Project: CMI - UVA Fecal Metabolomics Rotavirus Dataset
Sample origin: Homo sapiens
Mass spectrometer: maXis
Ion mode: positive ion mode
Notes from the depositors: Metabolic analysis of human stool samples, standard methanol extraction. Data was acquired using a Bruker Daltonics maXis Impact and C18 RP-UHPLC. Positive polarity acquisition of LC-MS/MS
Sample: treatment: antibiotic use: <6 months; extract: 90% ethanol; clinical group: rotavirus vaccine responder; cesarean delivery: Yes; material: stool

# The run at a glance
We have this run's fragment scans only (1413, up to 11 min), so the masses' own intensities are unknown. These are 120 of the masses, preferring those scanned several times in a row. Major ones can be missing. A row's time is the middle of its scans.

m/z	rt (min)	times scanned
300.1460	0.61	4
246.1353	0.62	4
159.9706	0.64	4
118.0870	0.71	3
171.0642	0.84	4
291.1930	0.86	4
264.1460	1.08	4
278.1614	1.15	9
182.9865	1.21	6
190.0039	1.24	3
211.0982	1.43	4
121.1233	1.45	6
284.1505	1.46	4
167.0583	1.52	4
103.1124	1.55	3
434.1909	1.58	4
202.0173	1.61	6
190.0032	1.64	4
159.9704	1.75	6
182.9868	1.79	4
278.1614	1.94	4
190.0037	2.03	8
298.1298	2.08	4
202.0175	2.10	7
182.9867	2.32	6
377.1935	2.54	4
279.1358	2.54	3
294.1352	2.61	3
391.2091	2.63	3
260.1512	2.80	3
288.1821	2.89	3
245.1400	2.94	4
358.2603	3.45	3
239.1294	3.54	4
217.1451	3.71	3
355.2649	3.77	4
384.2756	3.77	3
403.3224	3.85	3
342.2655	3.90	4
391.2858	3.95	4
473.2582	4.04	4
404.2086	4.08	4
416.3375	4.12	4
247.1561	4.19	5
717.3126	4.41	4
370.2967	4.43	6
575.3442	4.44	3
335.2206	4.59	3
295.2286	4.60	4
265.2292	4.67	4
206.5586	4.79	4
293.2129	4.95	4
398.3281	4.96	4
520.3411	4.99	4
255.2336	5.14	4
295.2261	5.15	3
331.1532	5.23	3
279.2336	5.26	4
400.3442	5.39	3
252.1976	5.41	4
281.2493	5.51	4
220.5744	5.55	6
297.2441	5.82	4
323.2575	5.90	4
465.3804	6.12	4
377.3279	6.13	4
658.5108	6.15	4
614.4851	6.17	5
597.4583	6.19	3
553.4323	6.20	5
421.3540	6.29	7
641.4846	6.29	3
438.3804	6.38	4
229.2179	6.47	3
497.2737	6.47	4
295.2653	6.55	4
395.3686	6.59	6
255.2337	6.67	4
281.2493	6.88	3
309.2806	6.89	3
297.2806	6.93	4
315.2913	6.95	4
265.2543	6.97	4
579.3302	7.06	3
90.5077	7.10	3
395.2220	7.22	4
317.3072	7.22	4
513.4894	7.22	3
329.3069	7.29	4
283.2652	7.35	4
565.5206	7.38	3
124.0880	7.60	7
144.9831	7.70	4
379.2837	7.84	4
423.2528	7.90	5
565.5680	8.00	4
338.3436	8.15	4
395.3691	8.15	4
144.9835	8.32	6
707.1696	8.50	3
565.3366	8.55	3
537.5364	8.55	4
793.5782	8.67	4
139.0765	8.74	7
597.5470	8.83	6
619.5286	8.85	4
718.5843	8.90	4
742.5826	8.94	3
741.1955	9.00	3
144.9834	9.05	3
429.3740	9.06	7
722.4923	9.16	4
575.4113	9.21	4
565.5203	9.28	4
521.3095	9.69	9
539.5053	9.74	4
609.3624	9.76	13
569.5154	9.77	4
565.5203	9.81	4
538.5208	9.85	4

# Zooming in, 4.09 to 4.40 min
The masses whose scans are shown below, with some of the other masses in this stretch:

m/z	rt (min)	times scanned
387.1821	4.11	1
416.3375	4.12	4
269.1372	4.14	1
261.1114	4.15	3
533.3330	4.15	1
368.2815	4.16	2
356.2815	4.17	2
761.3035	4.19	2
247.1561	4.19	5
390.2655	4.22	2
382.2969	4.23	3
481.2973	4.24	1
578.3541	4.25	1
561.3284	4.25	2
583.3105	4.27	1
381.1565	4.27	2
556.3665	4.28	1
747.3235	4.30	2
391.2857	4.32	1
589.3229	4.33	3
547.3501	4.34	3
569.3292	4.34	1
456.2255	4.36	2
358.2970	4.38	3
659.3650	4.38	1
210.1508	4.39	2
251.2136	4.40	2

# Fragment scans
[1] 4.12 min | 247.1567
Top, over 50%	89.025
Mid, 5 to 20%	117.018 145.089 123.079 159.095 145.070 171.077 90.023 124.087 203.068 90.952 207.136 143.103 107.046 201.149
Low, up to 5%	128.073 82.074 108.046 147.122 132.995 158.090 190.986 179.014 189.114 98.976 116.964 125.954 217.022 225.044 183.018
Best ion formula, uncertain: C12H23O5+. This scan alone may not settle the call.
Candidates for C12H22O5 [M+H]+, with the chance of each: butyl 2-(2-butoxy-2-oxoethoxy)acetate, CCCCOC(=O)COCC(=O)OCCCC (0.26); dibutyl (s)-malate, CCCCOC(=O)CC(O)C(=O)OCCCC (0.07); something else (0.67)
Peak formulas, by exact mass: 89.025 C3H5O3+; 117.018 C4H5O4+; 189.114 C9H17O4+ loss of C3H6O; 201.149 C11H21O3+ loss of CH2O2

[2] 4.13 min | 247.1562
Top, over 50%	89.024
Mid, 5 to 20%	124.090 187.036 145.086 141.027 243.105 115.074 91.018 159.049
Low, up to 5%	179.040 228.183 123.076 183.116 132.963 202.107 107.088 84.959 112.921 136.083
Ion C12H23O5+, likely [M+H]+ of C12H22O5; structure open. This scan alone may not settle the call.
Candidates for C12H22O5 [M+H]+, with the chance of each: butyl 2-(2-butoxy-2-oxoethoxy)acetate, CCCCOC(=O)COCC(=O)OCCCC (0.18); dibutyl (s)-malate, CCCCOC(=O)CC(O)C(=O)OCCCC (0.09); something else (0.73)
Peak formulas, by exact mass: 89.024 C3H5O3+; 145.086 C7H13O3+

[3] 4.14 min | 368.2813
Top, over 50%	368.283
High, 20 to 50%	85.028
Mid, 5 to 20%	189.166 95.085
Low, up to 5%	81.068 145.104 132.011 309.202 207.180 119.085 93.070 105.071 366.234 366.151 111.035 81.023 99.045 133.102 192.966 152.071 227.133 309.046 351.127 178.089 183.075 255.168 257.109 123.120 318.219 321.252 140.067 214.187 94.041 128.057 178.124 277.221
Composition C21H38NO4+; not identified further.
Peak formulas, by exact mass: 85.028 C4H5O2+; 93.070 C7H9+; 99.045 C5H7O2+; 105.071 C8H9+; 119.085 C9H11+; 133.102 C10H13+; 152.071 C8H10NO2+; 178.089 C10H12NO2+; 178.124 C11H16NO+; 189.166 C14H21+; 368.283 precursor

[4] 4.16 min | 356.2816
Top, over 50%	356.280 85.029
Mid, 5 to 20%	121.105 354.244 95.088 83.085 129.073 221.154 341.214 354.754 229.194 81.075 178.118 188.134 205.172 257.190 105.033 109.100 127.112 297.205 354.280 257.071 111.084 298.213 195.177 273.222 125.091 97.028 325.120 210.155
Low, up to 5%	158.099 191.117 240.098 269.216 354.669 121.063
Best ion formula, uncertain: C20H38NO4+.

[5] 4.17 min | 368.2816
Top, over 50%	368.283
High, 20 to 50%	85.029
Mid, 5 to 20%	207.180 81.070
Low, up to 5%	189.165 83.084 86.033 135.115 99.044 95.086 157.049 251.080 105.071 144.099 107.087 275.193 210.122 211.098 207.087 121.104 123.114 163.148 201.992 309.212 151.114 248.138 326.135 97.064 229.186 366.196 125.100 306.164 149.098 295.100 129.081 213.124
Composition C21H38NO4+; not identified further. This scan alone may not settle the call.
Peak formulas, by exact mass: 81.070 C6H9+; 85.029 C4H5O2+; 95.086 C7H11+; 99.044 C5H7O2+; 105.071 C8H9+; 189.165 C14H21+; 368.283 precursor

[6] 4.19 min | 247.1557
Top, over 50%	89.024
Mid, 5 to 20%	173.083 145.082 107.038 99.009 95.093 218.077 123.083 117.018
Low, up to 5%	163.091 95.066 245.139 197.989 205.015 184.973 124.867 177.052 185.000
Ion C12H23O5+, likely [M+H]+ of C12H22O5; structure open. This scan alone may not settle the call.
Candidates for C12H22O5 [M+H]+, with the chance of each: dibutyl (s)-malate, CCCCOC(=O)CC(O)C(=O)OCCCC (0.17); butyl 2-(2-butoxy-2-oxoethoxy)acetate, CCCCOC(=O)COCC(=O)OCCCC (0.05); something else (0.78)
Peak formulas, by exact mass: 89.024 C3H5O3+; 99.009 C4H3O3+; 117.018 C4H5O4+; 173.083 C8H13O4+ loss of C4H10O

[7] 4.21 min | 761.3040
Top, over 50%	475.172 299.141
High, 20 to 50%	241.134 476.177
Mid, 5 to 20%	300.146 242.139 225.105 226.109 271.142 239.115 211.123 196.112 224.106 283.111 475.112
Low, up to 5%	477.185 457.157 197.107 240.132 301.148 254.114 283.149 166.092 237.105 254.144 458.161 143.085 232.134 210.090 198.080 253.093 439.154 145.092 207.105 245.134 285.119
Best ion formula, uncertain: C39H45N4O12+.
Candidates for C39H44N4O12 [M+H]+, with the chance of each: Bilirubin glucuronide, C=CC1=C(C)C(=Cc2[nH]c(Cc3[nH]c(C=C4NC(=O)C(C)=C4C=C)c(C)c3CCC(=O)O)c(CCC(=O)OC3OC(C(=O)O)C(O)C(O)C3O)c2C)NC1=O (0.16); C=CC1=C(C)C(=Cc2[nH]c(Cc3c(CCC(=O)O)c(C)c(C=C4NC(=O)C(C)=C4C=C)n3C3OC(C(=O)O)C(O)C(O)C3O)c(CCC(=O)O)c2C)NC1=O (in silico) (0.06); mono(glucosyluronic acid)bilirubin, C=CC1=C(C)C(=Cc2[nH]c(Cc3[nH]c(C=C4NC(=O)C(C)=C4C=C)c(C)c3CCC(=O)OC3OC(C(=O)O)C(O)C(O)C3O)c(CCC(=O)O)c2C)NC1=O (0.05); C=CC1=C(C)C(=Cc2[nH]c(Cc3[nH]c(C=C4NC(=O)C(C)=C4C=C)c(C)c3CCC(=O)O)c(CCC(=O)OC3C(O)C(O)OC(C(=O)O)C3O)c2C)NC1=O (0.03); something else (0.70)
Peak formulas, by exact mass: 211.123 C14H15N2+; 225.105 C14H13N2O+; 226.109 C11H16NO4+; 241.134 C15H17N2O+; 283.111 C16H15N2O3+; 299.141 C17H19N2O3+; 475.112 C20H19N4O10+

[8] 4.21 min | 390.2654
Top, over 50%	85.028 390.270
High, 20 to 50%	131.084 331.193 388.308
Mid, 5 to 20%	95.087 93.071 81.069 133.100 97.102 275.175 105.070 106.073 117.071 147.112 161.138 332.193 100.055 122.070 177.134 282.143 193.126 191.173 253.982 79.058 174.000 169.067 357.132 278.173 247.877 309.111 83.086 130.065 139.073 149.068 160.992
Composition C23H36NO4+; not identified further.
Peak formulas, by exact mass: 83.086 C6H11+; 85.028 C4H5O2+; 93.071 C7H9+; 95.087 C7H11+; 97.102 C7H13+; 105.070 C8H9+; 117.071 C9H9+; 130.065 C9H8N+; 169.067 C12H9O+; 331.193 C20H27O4+ loss of C3H9N; 390.270 precursor

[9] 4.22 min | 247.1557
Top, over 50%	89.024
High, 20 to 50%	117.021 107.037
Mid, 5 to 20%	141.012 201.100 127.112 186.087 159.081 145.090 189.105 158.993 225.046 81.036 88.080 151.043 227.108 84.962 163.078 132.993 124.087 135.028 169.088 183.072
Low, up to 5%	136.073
Best ion formula, uncertain: C12H23O5+. Much of the strong signal is not assigned to this ion.

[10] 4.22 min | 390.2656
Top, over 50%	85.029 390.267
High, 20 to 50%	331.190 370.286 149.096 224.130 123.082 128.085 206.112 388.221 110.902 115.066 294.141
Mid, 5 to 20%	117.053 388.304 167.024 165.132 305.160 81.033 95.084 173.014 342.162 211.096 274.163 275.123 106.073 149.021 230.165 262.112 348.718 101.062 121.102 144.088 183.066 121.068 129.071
Best ion formula, uncertain: C23H36NO4+.

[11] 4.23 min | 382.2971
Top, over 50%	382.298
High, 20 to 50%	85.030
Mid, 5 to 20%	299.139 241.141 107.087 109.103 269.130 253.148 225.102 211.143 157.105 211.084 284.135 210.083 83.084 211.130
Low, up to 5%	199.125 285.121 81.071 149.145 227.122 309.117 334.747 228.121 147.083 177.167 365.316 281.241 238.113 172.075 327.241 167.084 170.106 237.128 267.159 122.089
Best ion formula, uncertain: C22H40NO4+.

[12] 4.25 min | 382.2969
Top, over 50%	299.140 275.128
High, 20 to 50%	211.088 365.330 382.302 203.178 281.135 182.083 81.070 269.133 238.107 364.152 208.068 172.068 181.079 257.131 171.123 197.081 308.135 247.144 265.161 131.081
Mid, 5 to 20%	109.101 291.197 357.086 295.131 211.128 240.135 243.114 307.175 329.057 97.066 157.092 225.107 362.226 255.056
Best ion formula, uncertain: C22H40NO4+. Much of the strong signal is not assigned to this ion.

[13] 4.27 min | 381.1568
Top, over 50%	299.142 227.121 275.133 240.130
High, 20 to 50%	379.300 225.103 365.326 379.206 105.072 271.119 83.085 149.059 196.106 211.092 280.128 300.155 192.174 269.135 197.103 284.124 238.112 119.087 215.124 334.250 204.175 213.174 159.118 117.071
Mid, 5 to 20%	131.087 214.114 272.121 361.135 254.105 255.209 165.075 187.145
Fragments with one fitting formula: 159.118 C12H15+, 131.087 C10H11+, 119.087 C9H11+, 117.071 C9H9+, 105.072 C8H9+. No confident formula. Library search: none.

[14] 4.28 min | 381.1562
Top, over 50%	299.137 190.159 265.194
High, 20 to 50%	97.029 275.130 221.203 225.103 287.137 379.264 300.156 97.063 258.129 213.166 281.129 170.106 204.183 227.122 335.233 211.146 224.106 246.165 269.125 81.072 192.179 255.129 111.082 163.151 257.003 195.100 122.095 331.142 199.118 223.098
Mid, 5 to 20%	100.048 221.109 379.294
Fragments with one fitting formula: 81.072 C6H9+. No confident formula. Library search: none.

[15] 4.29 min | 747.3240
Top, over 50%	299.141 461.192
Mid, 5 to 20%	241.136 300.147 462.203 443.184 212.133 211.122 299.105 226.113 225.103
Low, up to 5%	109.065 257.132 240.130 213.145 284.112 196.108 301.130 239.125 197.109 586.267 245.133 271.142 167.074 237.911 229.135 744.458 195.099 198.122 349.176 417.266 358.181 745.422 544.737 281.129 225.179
[M+H]+ of C39H46N4O11; a weak lead is C=CC1=C(C)C(=Cc2[nH]c(Cc3[nH]c(C=C4NC(=O)C(C)=C4C=C)c(C)c3CCC(=O)OCC3OC(O)C(O)C(O)C3O)c(CCC(=O)O)c2C)NC1=O or something close to it.
Candidates for C39H46N4O11 [M+H]+, with the chance of each: C=CC1=C(C)C(=Cc2[nH]c(Cc3[nH]c(C=C4NC(=O)C(C)=C4C=C)c(C)c3CCC(=O)OCC3OC(O)C(O)C(O)C3O)c(CCC(=O)O)c2C)NC1=O (0.08); C=CC1=C(C)C(=Cc2[nH]c(Cc3[nH]c(C=C4NC(=O)C(C)=C4C=C)c(C)c3CCC(=O)O)c(CCC(=O)OC3OC(CO)C(O)C(O)C3O)c2C)NC1=O (0.08); C=CC1=C(C)C(=Cc2[nH]c(Cc3[nH]c(C=C4NC(=O)C(C)=C4C=C)c(C)c3CCC(=O)O)c(CCC(=O)OC3C(O)OC(CO)C(O)C3O)c2C)NC1=O (in silico) (0.03); something else (0.81)
Peak formulas, by exact mass: 109.065 C7H9O+; 225.103 C14H13N2O+; 241.136 C15H17N2O+; 299.105 C16H15N2O4+; 299.141 C17H19N2O3+; 443.184 C23H27N2O7+

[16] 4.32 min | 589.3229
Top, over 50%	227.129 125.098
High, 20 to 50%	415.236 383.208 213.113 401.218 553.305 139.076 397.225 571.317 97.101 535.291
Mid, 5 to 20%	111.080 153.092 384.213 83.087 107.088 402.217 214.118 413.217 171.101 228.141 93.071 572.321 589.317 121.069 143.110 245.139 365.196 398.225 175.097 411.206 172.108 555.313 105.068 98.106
Best ion formula, uncertain: C29H49O12+.
Peak formulas, by exact mass: 83.087 C6H11+; 93.071 C7H9+; 97.101 C7H13+; 125.098 C8H13O+; 139.076 C8H11O2+; 153.092 C9H13O2+; 175.097 C8H15O4+; 213.113 C11H17O4+; 227.129 C12H19O4+; 245.139 C12H21O5+; 365.196 C20H29O6+; 383.208 C20H31O7+; 397.225 C21H33O7+; 401.218 C20H33O8+; 411.206 C21H31O8+; 413.217 C21H33O8+; 415.236 C21H35O8+; 535.291 C29H43O9+ loss of 3 H2O; 553.305 C29H45O10+ loss of 2 H2O; 571.317 C29H47O11+ loss of H2O

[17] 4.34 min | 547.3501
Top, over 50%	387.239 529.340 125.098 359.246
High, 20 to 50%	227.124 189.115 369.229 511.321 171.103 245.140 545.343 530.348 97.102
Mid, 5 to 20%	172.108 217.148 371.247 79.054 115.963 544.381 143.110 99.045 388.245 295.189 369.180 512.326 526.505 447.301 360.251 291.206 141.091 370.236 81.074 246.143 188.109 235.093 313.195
Best ion formula, uncertain: C28H51O10+.
Peak formulas, by exact mass: 79.054 C6H7+; 97.102 C7H13+; 99.045 C5H7O2+; 125.098 C8H13O+; 141.091 C8H13O2+; 171.103 C9H15O3+; 189.115 C9H17O4+; 245.140 C12H21O5+; 359.246 C19H35O6+; 369.180 C15H29O10+; 369.229 C20H33O6+; 371.247 C20H35O6+; 387.239 C20H35O7+; 447.301 C23H43O8+; 529.340 C28H49O9+ loss of H2O

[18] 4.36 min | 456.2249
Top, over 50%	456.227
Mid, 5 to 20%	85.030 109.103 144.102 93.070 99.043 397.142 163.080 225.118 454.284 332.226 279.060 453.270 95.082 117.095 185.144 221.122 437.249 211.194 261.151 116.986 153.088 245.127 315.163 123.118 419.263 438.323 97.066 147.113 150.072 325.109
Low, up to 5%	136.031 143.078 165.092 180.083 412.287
Fragments with one fitting formula: 147.113 C6H15N2O2+, 123.118 C9H15+, 109.103 C8H13+, 85.030 C4H5O2+. No confident formula. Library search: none.

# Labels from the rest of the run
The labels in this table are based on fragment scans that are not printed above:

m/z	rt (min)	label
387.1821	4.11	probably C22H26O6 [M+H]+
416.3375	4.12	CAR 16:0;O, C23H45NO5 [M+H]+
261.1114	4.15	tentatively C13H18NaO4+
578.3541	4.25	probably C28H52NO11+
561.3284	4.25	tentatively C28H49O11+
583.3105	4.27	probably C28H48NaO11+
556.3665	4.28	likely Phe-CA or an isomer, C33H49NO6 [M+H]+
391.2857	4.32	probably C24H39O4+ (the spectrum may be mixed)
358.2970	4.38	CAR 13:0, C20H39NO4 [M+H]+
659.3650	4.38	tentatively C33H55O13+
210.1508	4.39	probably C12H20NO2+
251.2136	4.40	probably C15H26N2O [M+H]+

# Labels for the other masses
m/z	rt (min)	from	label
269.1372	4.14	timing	probably [M+Na]+ of the molecule that gives 247.1561 (C12H22O5)
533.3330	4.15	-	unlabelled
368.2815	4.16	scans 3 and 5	C21H38NO4+
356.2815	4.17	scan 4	tentatively C20H38NO4+
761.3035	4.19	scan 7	tentatively C39H45N4O12+
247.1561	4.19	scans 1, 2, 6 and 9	probably C12H22O5 [M+H]+
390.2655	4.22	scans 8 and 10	C23H36NO4+
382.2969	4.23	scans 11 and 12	tentatively C22H40NO4+
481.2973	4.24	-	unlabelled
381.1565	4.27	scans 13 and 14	unlabelled
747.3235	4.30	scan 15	tentatively C=CC1=C(C)C(=Cc2[nH]c(Cc3[nH]c(C=C4NC(=O)C(C)=C4C=C)c(C)c3CCC(=O)OCC3OC(O)C(O)C(O)C3O)c(CCC(=O)O)c2C)NC1=O or an isomer, C39H46N4O11 [M+H]+
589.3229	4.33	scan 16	tentatively C29H49O12+
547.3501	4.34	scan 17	tentatively C28H51O10+
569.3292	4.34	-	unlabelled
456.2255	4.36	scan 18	unlabelled

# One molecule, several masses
- At 4.19 min, 2 masses probably come from one molecule, C12H22O5: 247.1561 [M+H]+ and 269.1372 [M+Na]+.